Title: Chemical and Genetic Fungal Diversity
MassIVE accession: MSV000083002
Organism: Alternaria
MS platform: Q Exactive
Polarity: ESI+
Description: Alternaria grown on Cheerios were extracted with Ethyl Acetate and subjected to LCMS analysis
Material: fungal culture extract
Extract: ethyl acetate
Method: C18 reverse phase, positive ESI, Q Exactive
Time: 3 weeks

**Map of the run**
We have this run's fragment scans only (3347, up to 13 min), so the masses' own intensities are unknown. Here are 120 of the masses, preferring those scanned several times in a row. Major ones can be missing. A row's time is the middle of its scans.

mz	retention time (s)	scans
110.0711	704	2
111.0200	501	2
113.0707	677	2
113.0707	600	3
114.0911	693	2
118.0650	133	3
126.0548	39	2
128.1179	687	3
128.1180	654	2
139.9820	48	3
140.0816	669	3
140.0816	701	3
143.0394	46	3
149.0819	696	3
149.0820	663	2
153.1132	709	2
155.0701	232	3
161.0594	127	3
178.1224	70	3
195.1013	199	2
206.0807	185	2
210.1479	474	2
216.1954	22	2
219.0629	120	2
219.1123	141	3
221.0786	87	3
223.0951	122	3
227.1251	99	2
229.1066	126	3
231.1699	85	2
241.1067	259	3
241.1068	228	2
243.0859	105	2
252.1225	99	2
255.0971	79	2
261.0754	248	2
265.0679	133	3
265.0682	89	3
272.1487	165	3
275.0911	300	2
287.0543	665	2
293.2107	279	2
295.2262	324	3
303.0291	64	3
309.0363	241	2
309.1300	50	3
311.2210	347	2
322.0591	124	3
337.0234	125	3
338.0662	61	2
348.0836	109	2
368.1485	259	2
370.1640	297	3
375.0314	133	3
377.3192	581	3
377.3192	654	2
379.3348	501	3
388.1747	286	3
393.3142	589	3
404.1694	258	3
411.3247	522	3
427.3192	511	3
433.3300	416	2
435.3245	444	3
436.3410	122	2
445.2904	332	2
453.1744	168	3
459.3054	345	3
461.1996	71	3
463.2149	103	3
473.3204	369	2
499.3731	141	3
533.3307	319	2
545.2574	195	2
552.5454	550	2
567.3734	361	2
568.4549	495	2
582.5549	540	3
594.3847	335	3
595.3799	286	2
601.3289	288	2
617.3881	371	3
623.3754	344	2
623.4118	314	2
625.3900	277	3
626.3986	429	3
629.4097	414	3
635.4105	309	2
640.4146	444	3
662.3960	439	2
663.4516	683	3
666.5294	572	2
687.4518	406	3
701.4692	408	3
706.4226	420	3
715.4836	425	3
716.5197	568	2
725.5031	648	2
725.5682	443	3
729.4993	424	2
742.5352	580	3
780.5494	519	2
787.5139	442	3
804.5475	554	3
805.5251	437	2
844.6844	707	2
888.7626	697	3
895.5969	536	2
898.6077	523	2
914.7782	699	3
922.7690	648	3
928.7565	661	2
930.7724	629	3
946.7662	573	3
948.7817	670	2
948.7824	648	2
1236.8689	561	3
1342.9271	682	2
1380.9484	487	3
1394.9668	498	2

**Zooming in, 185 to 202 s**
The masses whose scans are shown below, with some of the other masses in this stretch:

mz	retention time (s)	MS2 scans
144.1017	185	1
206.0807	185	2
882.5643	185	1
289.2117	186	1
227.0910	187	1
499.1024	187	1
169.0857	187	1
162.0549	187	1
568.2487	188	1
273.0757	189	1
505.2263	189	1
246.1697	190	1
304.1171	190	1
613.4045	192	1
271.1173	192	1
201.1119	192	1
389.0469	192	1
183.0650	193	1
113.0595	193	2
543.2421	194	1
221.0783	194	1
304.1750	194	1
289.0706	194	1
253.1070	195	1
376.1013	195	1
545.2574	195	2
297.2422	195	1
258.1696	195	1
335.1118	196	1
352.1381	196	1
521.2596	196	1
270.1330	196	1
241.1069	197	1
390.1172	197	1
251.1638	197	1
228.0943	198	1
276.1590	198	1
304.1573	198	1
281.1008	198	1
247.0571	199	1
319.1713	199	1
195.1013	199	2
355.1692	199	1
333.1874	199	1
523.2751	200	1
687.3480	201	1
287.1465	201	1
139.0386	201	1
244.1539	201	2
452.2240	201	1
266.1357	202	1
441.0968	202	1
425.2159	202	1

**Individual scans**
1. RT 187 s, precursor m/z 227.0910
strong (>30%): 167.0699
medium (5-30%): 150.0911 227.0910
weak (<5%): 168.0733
Ion C11H15O5+, likely [M+H]+ of C11H14O5; structure open. Confidence 0.91.
Peak formulas, by exact mass: 227.0910 = C11H15O5+ (precursor); 167.0699 = C9H11O3+

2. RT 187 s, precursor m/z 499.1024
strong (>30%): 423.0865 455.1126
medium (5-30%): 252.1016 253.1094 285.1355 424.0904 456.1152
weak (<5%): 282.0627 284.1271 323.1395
Losses from the precursor: CO2 to 455.1126. Tentative formulas, best first: C20H23N2O11S+ 0.10. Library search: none.

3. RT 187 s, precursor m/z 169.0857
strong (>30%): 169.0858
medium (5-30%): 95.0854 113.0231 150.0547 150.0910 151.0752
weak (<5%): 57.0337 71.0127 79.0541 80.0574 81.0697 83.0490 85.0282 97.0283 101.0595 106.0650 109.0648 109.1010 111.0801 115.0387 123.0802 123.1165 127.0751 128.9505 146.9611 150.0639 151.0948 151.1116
Ion formula C9H13O3+; adduct and structure open. Confidence 0.99.
Peak formulas, by exact mass: 169.0858 = C9H13O3+ (precursor); 151.0752 = C9H11O2+; 127.0751 = C7H11O2+; 123.0802 = C8H11O+; 115.0387 = C5H7O3+; 113.0231 = C5H5O3+; 111.0801 = C7H11O+; 109.0648 = C7H9O+; 101.0595 = C5H9O2+; 97.0283 = C5H5O2+; 95.0854 = C7H11+; 85.0282 = C4H5O2+; 83.0490 = C5H7O+; 81.0697 = C6H9+; 79.0541 = C6H7+; 71.0127 = C3H3O2+; 57.0337 = C3H5O+
Chance of each structure for C9H12O3 [M+H]+: methylhexahydrophthalic anhydride, CC12CCCCC1C(=O)OC2=O, p=0.06; 5-methyl-3a,4,5,6,7,7a-hexahydro-2-benzofuran-1,3-dione, CC1CCC2C(=O)OC(=O)C2C1, p=0.04; 3-hydroxy-4-(3-methylbut-2-enyl)-2H-furan-5-one, CC(C)=CCC1=C(O)COC1=O, p=0.04; 4-methyl-2-oxaspiro[4.4]nonane-1,9-dione, CC1COC(=O)C12CCCC2=O, p=0.03; not listed, p=0.83

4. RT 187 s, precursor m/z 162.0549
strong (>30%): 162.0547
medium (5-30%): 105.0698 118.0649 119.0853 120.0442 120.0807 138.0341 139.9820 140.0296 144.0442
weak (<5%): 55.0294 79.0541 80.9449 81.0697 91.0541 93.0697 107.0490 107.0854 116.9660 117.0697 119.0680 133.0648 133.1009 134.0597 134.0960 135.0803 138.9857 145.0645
Ion formula C9H8NO2+; adduct and structure open.

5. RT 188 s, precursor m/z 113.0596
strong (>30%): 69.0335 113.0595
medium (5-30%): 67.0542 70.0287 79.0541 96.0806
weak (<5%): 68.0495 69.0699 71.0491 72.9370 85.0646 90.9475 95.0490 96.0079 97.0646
[M+H-H2O]+ of C6H10O3; best candidate, uncertain: (Hydroxyethyl)methacrylate, C=C(C)C(=O)OCCO. Confidence 0.66.
Peak formulas, by exact mass: 113.0595 = C6H9O2+ (precursor); 95.0490 = C6H7O+; 85.0646 = C5H9O+; 71.0491 = C4H7O+; 69.0699 = C5H9+; 69.0335 = C4H5O+; 67.0542 = C5H7+
Chance of each structure for C6H10O3 [M+H-H2O]+: (Hydroxyethyl)methacrylate, C=C(C)C(=O)OCCO, p=0.66; not listed, p=0.34

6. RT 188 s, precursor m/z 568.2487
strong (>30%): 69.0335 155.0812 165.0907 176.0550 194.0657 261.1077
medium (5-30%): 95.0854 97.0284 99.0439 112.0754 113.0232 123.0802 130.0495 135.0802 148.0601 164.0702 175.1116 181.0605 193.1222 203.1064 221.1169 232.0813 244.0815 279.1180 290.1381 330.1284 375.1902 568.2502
Ion formula probably C26H38N3O11+. Confidence 0.63.
Peak formulas, by exact mass: 568.2502 = C26H38N3O11+ (precursor); 375.1902 = C20H27N2O5+; 330.1284 = C13H20N3O7+; 290.1381 = C16H20NO4+; 279.1180 = C10H19N2O7+; 261.1077 = C10H17N2O6+; 244.0815 = C10H14NO6+; 232.0813 = C9H14NO6+; 221.1169 = C13H17O3+; 203.1064 = C13H15O2+; 194.0657 = C6H12NO6+; 193.1222 = C12H17O2+; 181.0605 = C8H9N2O3+; 176.0550 = C6H10NO5+; 175.1116 = C12H15O+; 165.0907 = C10H13O2+; 164.0702 = C9H10NO2+; 155.0812 = C7H11N2O2+; 148.0601 = C5H10NO4+; 135.0802 = C9H11O+; 130.0495 = C5H8NO3+; 123.0802 = C8H11O+; 113.0232 = C5H5O3+; 112.0754 = C6H10NO+; 99.0439 = C5H7O2+; 97.0284 = C5H5O2+; 95.0854 = C7H11+; 69.0335 = C4H5O+

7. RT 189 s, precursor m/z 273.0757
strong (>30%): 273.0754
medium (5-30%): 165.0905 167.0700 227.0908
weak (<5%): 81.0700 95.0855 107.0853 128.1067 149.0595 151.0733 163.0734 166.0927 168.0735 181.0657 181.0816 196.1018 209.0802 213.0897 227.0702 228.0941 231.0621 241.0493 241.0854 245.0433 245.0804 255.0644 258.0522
Ion formula probably C15H13O5+.

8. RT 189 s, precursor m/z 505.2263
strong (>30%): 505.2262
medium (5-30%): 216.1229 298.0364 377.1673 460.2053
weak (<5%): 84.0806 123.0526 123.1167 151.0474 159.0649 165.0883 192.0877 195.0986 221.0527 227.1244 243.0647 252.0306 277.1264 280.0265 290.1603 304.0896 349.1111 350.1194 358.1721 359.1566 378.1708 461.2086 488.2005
Losses from the precursor: NH3 to 488.2005, CH3NO to 460.2053. Small ions: 159.0649 C7H11O4+, 123.1167 C9H15+, 84.0806 C5H10N+. Tentative formulas, best first: C22H34N4NaO8+ 0.12. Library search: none.

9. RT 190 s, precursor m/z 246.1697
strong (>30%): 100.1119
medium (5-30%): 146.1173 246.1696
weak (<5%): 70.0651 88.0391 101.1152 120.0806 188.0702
Ion formula C12H24NO4+; adduct and structure open. Confidence 0.98. Class: Carboxylic acids and derivatives.
Peak formulas, by exact mass: 246.1696 = C12H24NO4+ (precursor); 146.1173 = C7H16NO2+; 120.0806 = C8H10N+; 100.1119 = C6H14N+; 70.0651 = C4H8N+

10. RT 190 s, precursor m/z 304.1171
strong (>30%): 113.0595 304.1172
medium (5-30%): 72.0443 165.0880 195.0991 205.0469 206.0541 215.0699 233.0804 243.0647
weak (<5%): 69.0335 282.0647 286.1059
Ion formula probably C16H18NO5+. Confidence 0.63.
Peak formulas, by exact mass: 304.1172 = C16H18NO5+ (precursor); 243.0647 = C14H11O4+; 233.0804 = C13H13O4+; 215.0699 = C13H11O3+; 113.0595 = C6H9O2+; 72.0443 = C3H6NO+

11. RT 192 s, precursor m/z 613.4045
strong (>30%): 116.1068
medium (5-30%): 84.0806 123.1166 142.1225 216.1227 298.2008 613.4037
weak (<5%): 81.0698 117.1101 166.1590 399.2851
Ion C32H57N2O9+, likely [M+H]+ of C32H56N2O9; structure open. Confidence 0.78.
Peak formulas, by exact mass: 613.4037 = C32H57N2O9+ (precursor); 298.2008 = C16H28NO4+; 216.1227 = C10H18NO4+; 142.1225 = C8H16NO+; 123.1166 = C9H15+; 116.1068 = C6H14NO+; 84.0806 = C5H10N+; 81.0698 = C6H9+

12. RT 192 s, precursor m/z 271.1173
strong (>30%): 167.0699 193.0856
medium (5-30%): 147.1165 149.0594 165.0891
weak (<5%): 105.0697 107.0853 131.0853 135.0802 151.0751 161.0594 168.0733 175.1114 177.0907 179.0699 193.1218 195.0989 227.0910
Ion C13H19O6+, likely [M+H]+ of C13H18O6; structure open. Confidence 0.94. Class: Pyrans.
Peak formulas, by exact mass: 193.0856 = C11H13O3+; 179.0699 = C10H11O3+; 175.1114 = C12H15O+; 167.0699 = C9H11O3+; 149.0594 = C9H9O2+; 147.1165 = C11H15+

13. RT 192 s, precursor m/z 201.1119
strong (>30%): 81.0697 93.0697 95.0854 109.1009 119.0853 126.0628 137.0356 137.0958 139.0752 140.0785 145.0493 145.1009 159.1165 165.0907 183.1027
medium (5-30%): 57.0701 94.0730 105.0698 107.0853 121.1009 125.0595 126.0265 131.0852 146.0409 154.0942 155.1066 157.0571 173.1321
Losses from the precursor: 2 H2O to 165.0907, CH2O2 to 155.1066, C4H8 to 145.0493, CH2O2 + H2O to 137.0958. Small ions: 155.1066 C9H15O2+, 145.0493 C6H9O4+, 137.0958 C9H13O+, 125.0595 C7H9O2+, 121.1009 C9H13+, 109.1009 C8H13+, 107.0853 C8H11+, 95.0854 C7H11+, 93.0697 C7H9+, 81.0697 C6H9+, 57.0701 C4H9+. No formula scored well. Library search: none.

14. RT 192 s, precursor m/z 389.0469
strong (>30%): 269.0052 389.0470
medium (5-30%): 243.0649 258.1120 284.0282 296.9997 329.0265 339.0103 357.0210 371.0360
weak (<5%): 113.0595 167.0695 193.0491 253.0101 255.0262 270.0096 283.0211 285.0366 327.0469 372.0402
Ion C16H14NaO10+, likely [M+Na]+ of C16H14O10; structure open. Confidence 0.98.
Peak formulas, by exact mass: 389.0470 = C16H14NaO10+ (precursor); 371.0360 = C16H12NaO9+; 357.0210 = C15H10NaO9+; 329.0265 = C14H10NaO8+; 285.0366 = C13H10NaO6+; 284.0282 = C13H9NaO6+•; 283.0211 = C13H8NaO6+; 255.0262 = C12H8NaO5+; 243.0649 = C14H11O4+; 167.0695 = C9H11O3+

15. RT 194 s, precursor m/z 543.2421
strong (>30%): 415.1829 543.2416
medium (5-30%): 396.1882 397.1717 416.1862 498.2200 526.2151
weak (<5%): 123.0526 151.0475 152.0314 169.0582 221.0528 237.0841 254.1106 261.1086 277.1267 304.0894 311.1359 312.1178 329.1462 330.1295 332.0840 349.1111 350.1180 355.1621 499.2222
Ion C25H36N4NaO8+, likely [M+Na]+ of C25H36N4O8; structure open. Confidence 0.98.
Peak formulas, by exact mass: 543.2416 = C25H36N4NaO8+ (precursor); 526.2151 = C25H33N3NaO8+; 498.2200 = C24H33N3NaO7+; 396.1882 = C20H27N3NaO4+; 349.1111 = C13H18N4NaO6+; 311.1359 = C16H20N2NaO3+; 254.1106 = C9H17N3NaO4+; 221.0528 = C8H10N2NaO4+; 152.0314 = C5H7NNaO3+; 151.0475 = C5H8N2NaO2+; 123.0526 = C4H8N2NaO+
Chance of each structure for C25H36N4O8 [M+Na]+: Fusaristatin F, C=C1NC(=O)C(C)C(CCC(C)C(=O)C=CC(C)=O)OC(=O)C(CCC(N)=O)NC(=O)C(C)CNC1=O, p=0.20; not listed, p=0.80

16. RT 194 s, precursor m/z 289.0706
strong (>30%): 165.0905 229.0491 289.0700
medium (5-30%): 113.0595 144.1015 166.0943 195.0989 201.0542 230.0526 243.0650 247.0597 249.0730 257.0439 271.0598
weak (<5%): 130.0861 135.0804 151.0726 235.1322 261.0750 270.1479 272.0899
Ion formula C15H13O6+; adduct and structure open. Confidence 0.98.
Peak formulas, by exact mass: 289.0700 = C15H13O6+ (precursor); 271.0598 = C15H11O5+; 261.0750 = C14H13O5+; 257.0439 = C14H9O5+; 247.0597 = C13H11O5+; 243.0650 = C14H11O4+; 229.0491 = C13H9O4+; 201.0542 = C12H9O3+

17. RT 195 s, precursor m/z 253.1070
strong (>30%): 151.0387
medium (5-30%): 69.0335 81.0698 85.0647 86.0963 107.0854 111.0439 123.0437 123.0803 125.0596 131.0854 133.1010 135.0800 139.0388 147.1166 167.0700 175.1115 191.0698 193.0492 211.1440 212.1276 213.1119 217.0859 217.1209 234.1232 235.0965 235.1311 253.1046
Ion C13H17O5+, likely [M+H]+ of C13H16O5; structure open. Confidence 0.91.
Peak formulas, by exact mass: 253.1046 = C13H17O5+ (precursor); 235.0965 = C13H15O4+; 217.0859 = C13H13O3+; 193.0492 = C10H9O4+; 191.0698 = C11H11O3+; 175.1115 = C12H15O+; 167.0700 = C9H11O3+; 151.0387 = C8H7O3+; 147.1166 = C11H15+; 139.0388 = C7H7O3+; 135.0800 = C9H11O+; 133.1010 = C10H13+; 131.0854 = C10H11+; 125.0596 = C7H9O2+; 123.0803 = C8H11O+; 123.0437 = C7H7O2+; 111.0439 = C6H7O2+; 107.0854 = C8H11+; 85.0647 = C5H9O+; 81.0698 = C6H9+; 69.0335 = C4H5O+

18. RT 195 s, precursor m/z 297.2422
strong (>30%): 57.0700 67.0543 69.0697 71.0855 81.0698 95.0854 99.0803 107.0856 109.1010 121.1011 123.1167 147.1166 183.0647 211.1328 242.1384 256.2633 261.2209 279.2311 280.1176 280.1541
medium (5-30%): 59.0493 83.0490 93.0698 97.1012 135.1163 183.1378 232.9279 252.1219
Ion formula C18H33O3+; adduct and structure open. Confidence 1.00.
Peak formulas, by exact mass: 279.2311 = C18H31O2+; 261.2209 = C18H29O+; 211.1328 = C12H19O3+; 183.1378 = C11H19O2+; 147.1166 = C11H15+; 135.1163 = C10H15+; 123.1167 = C9H15+; 121.1011 = C9H13+; 109.1010 = C8H13+; 107.0856 = C8H11+; 99.0803 = C6H11O+; 97.1012 = C7H13+; 95.0854 = C7H11+; 93.0698 = C7H9+; 83.0490 = C5H7O+; 81.0698 = C6H9+; 71.0855 = C5H11+; 69.0697 = C5H9+; 67.0543 = C5H7+; 59.0493 = C3H7O+; 57.0700 = C4H9+

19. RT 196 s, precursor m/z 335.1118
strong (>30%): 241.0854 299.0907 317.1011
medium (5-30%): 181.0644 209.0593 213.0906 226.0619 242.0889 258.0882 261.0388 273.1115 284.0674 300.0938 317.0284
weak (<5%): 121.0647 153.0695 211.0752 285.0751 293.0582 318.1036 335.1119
Ion formula C17H19O7+; adduct and structure open. Confidence 0.98.
Peak formulas, by exact mass: 335.1119 = C17H19O7+ (precursor); 317.1011 = C17H17O6+; 299.0907 = C17H15O5+; 273.1115 = C16H17O4+; 261.0388 = C13H9O6+; 241.0854 = C15H13O3+; 226.0619 = C14H10O3+•; 213.0906 = C14H13O2+; 209.0593 = C14H9O2+; 181.0644 = C13H9O+; 153.0695 = C12H9+

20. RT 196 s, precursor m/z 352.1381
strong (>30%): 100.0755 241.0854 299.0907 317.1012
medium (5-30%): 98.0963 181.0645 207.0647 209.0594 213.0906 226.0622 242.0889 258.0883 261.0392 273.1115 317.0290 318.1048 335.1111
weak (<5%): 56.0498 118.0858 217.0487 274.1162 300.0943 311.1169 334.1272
Ion formula C17H22NO7+; adduct and structure open. Confidence 0.97.
Peak formulas, by exact mass: 335.1111 = C17H19O7+; 334.1272 = C17H20NO6+; 317.1012 = C17H17O6+; 299.0907 = C17H15O5+; 273.1115 = C16H17O4+; 241.0854 = C15H13O3+; 217.0487 = C12H9O4+; 213.0906 = C14H13O2+; 209.0594 = C14H9O2+; 207.0647 = C11H11O4+; 181.0645 = C13H9O+

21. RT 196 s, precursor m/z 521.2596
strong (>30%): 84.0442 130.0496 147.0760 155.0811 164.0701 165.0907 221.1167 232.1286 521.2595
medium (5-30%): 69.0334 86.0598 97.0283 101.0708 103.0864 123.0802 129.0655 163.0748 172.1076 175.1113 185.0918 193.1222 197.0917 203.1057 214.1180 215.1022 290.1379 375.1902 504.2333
Appears at about the same time as scan 15, and together they fit one molecule, C25H36N4O8, as [M+Na]+ there and [M+H]+ here. Tentatively Fusaristatin F, C=C1NC(=O)C(C)C(CCC(C)C(=O)C=CC(C)=O)OC(=O)C(CCC(N)=O)NC(=O)C(C)CNC1=O or a related isomer (C25H36N4O8, [M+H]+). Confidence 0.52.
Peak formulas, by exact mass: 521.2595 = C25H37N4O8+ (precursor); 504.2333 = C25H34N3O8+; 375.1902 = C20H27N2O5+; 290.1379 = C16H20NO4+; 232.1286 = C9H18N3O4+; 221.1167 = C13H17O3+; 215.1022 = C9H15N2O4+; 214.1180 = C9H16N3O3+; 203.1057 = C13H15O2+; 197.0917 = C9H13N2O3+; 193.1222 = C12H17O2+; 185.0918 = C8H13N2O3+; 175.1113 = C12H15O+; 172.1076 = C7H14N3O2+; 165.0907 = C10H13O2+; 164.0701 = C9H10NO2+; 163.0748 = C10H11O2+; 155.0811 = C7H11N2O2+; 147.0760 = C5H11N2O3+; 130.0496 = C5H8NO3+; 129.0655 = C5H9N2O2+; 123.0802 = C8H11O+; 103.0864 = C4H11N2O+; 101.0708 = C4H9N2O+; 97.0283 = C5H5O2+; 86.0598 = C4H8NO+; 84.0442 = C4H6NO+; 69.0334 = C4H5O+
Chance of each structure for C25H36N4O8 [M+H]+: Fusaristatin F, C=C1NC(=O)C(C)C(CCC(C)C(=O)C=CC(C)=O)OC(=O)C(CCC(N)=O)NC(=O)C(C)CNC1=O, p=0.41; not listed, p=0.59

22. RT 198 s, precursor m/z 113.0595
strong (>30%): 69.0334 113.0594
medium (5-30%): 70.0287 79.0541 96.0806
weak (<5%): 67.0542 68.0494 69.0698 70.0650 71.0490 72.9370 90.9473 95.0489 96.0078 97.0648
Ion formula C6H9O2+; adduct and structure open. Confidence 1.00.
Peak formulas, by exact mass: 113.0594 = C6H9O2+ (precursor); 95.0489 = C6H7O+; 71.0490 = C4H7O+; 69.0698 = C5H9+; 69.0334 = C4H5O+; 67.0542 = C5H7+
Chance of each structure for C6H10O3 [M+H-H2O]+: (Hydroxyethyl)methacrylate, C=C(C)C(=O)OCCO, p=0.39; not listed, p=0.61

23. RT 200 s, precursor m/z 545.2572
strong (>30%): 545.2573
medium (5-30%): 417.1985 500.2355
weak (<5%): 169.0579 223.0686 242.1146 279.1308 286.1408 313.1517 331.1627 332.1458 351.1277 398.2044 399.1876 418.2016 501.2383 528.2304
Ion formula probably C25H38N4NaO8+. This ion alone may not settle the call. Confidence 0.69.
Peak formulas, by exact mass: 545.2573 = C25H38N4NaO8+ (precursor); 528.2304 = C25H35N3NaO8+; 500.2355 = C24H35N3NaO7+; 398.2044 = C20H29N3NaO4+; 313.1517 = C16H22N2NaO3+; 286.1408 = C15H21NNaO3+; 279.1308 = C12H20N2NaO4+; 242.1146 = C13H17NNaO2+

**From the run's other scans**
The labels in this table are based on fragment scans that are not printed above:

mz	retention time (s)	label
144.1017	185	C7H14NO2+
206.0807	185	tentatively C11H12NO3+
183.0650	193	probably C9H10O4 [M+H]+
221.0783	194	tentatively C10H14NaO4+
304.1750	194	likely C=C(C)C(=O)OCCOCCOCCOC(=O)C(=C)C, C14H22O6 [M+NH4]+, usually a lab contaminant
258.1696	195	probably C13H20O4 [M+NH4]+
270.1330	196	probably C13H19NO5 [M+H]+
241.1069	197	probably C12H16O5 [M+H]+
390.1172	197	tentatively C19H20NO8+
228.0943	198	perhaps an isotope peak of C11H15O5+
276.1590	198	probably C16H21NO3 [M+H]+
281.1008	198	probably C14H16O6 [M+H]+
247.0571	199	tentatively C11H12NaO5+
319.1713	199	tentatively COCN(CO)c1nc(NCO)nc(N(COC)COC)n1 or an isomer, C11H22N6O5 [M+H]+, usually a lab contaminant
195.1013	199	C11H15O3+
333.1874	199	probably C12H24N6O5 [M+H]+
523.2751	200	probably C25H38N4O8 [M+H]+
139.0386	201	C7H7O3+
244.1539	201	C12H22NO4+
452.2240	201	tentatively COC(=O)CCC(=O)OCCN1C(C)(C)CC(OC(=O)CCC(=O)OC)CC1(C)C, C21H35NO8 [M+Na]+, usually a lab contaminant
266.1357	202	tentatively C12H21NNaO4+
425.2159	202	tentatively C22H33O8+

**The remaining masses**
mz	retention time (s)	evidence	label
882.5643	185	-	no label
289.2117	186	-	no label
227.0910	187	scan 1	probably C11H14O5 [M+H]+
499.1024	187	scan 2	no label
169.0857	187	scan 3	C9H13O3+
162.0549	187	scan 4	probably C9H8NO2+
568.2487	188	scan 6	tentatively C26H38N3O11+
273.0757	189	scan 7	tentatively C15H13O5+
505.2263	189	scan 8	no label
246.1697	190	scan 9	C12H24NO4+
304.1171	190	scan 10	tentatively C16H18NO5+
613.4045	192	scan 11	probably C32H56N2O9 [M+H]+
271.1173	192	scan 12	probably C13H18O6 [M+H]+
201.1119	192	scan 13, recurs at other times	no label (perhaps background, or a peak's tail)
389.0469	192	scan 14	probably C16H14O10 [M+Na]+
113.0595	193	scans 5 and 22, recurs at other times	tentatively (Hydroxyethyl)methacrylate, C6H10O3 [M+H-H2O]+, usually a lab contaminant (perhaps background, or a peak's tail)
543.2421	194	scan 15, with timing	probably [M+Na]+ of the molecule that gives 521.2596 (tentatively Fusaristatin F or an isomer)
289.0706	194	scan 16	C15H13O6+
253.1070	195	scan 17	probably C13H16O5 [M+H]+
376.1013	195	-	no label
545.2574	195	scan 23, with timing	probably [M+Na]+ of the molecule that gives 523.2751 (C25H38N4O8)
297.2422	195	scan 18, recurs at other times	C18H33O3+ (perhaps background, or a peak's tail)
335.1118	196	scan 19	C17H19O7+
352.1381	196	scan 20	C17H22NO7+
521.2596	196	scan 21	tentatively Fusaristatin F or an isomer, C25H36N4O8 [M+H]+
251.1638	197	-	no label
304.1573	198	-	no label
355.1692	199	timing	probably [M+Na]+ of the molecule that gives 333.1874 (C12H24N6O5)
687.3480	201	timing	probably [2M+Na]+ of the molecule that gives 333.1874 (C12H24N6O5)
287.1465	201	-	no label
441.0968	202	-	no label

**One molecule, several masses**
- At 196 s, 2 masses probably come from one molecule, tentatively Fusaristatin F or an isomer (C25H36N4O8): 521.2596 [M+H]+ and 543.2421 [M+Na]+.
- At 199 s, 3 masses probably come from one molecule, C12H24N6O5: 333.1874 [M+H]+, 355.1692 [M+Na]+ and 687.3480 [2M+Na]+.
- At 200 s, 2 masses probably come from one molecule, C25H38N4O8: 523.2751 [M+H]+ and 545.2574 [M+Na]+.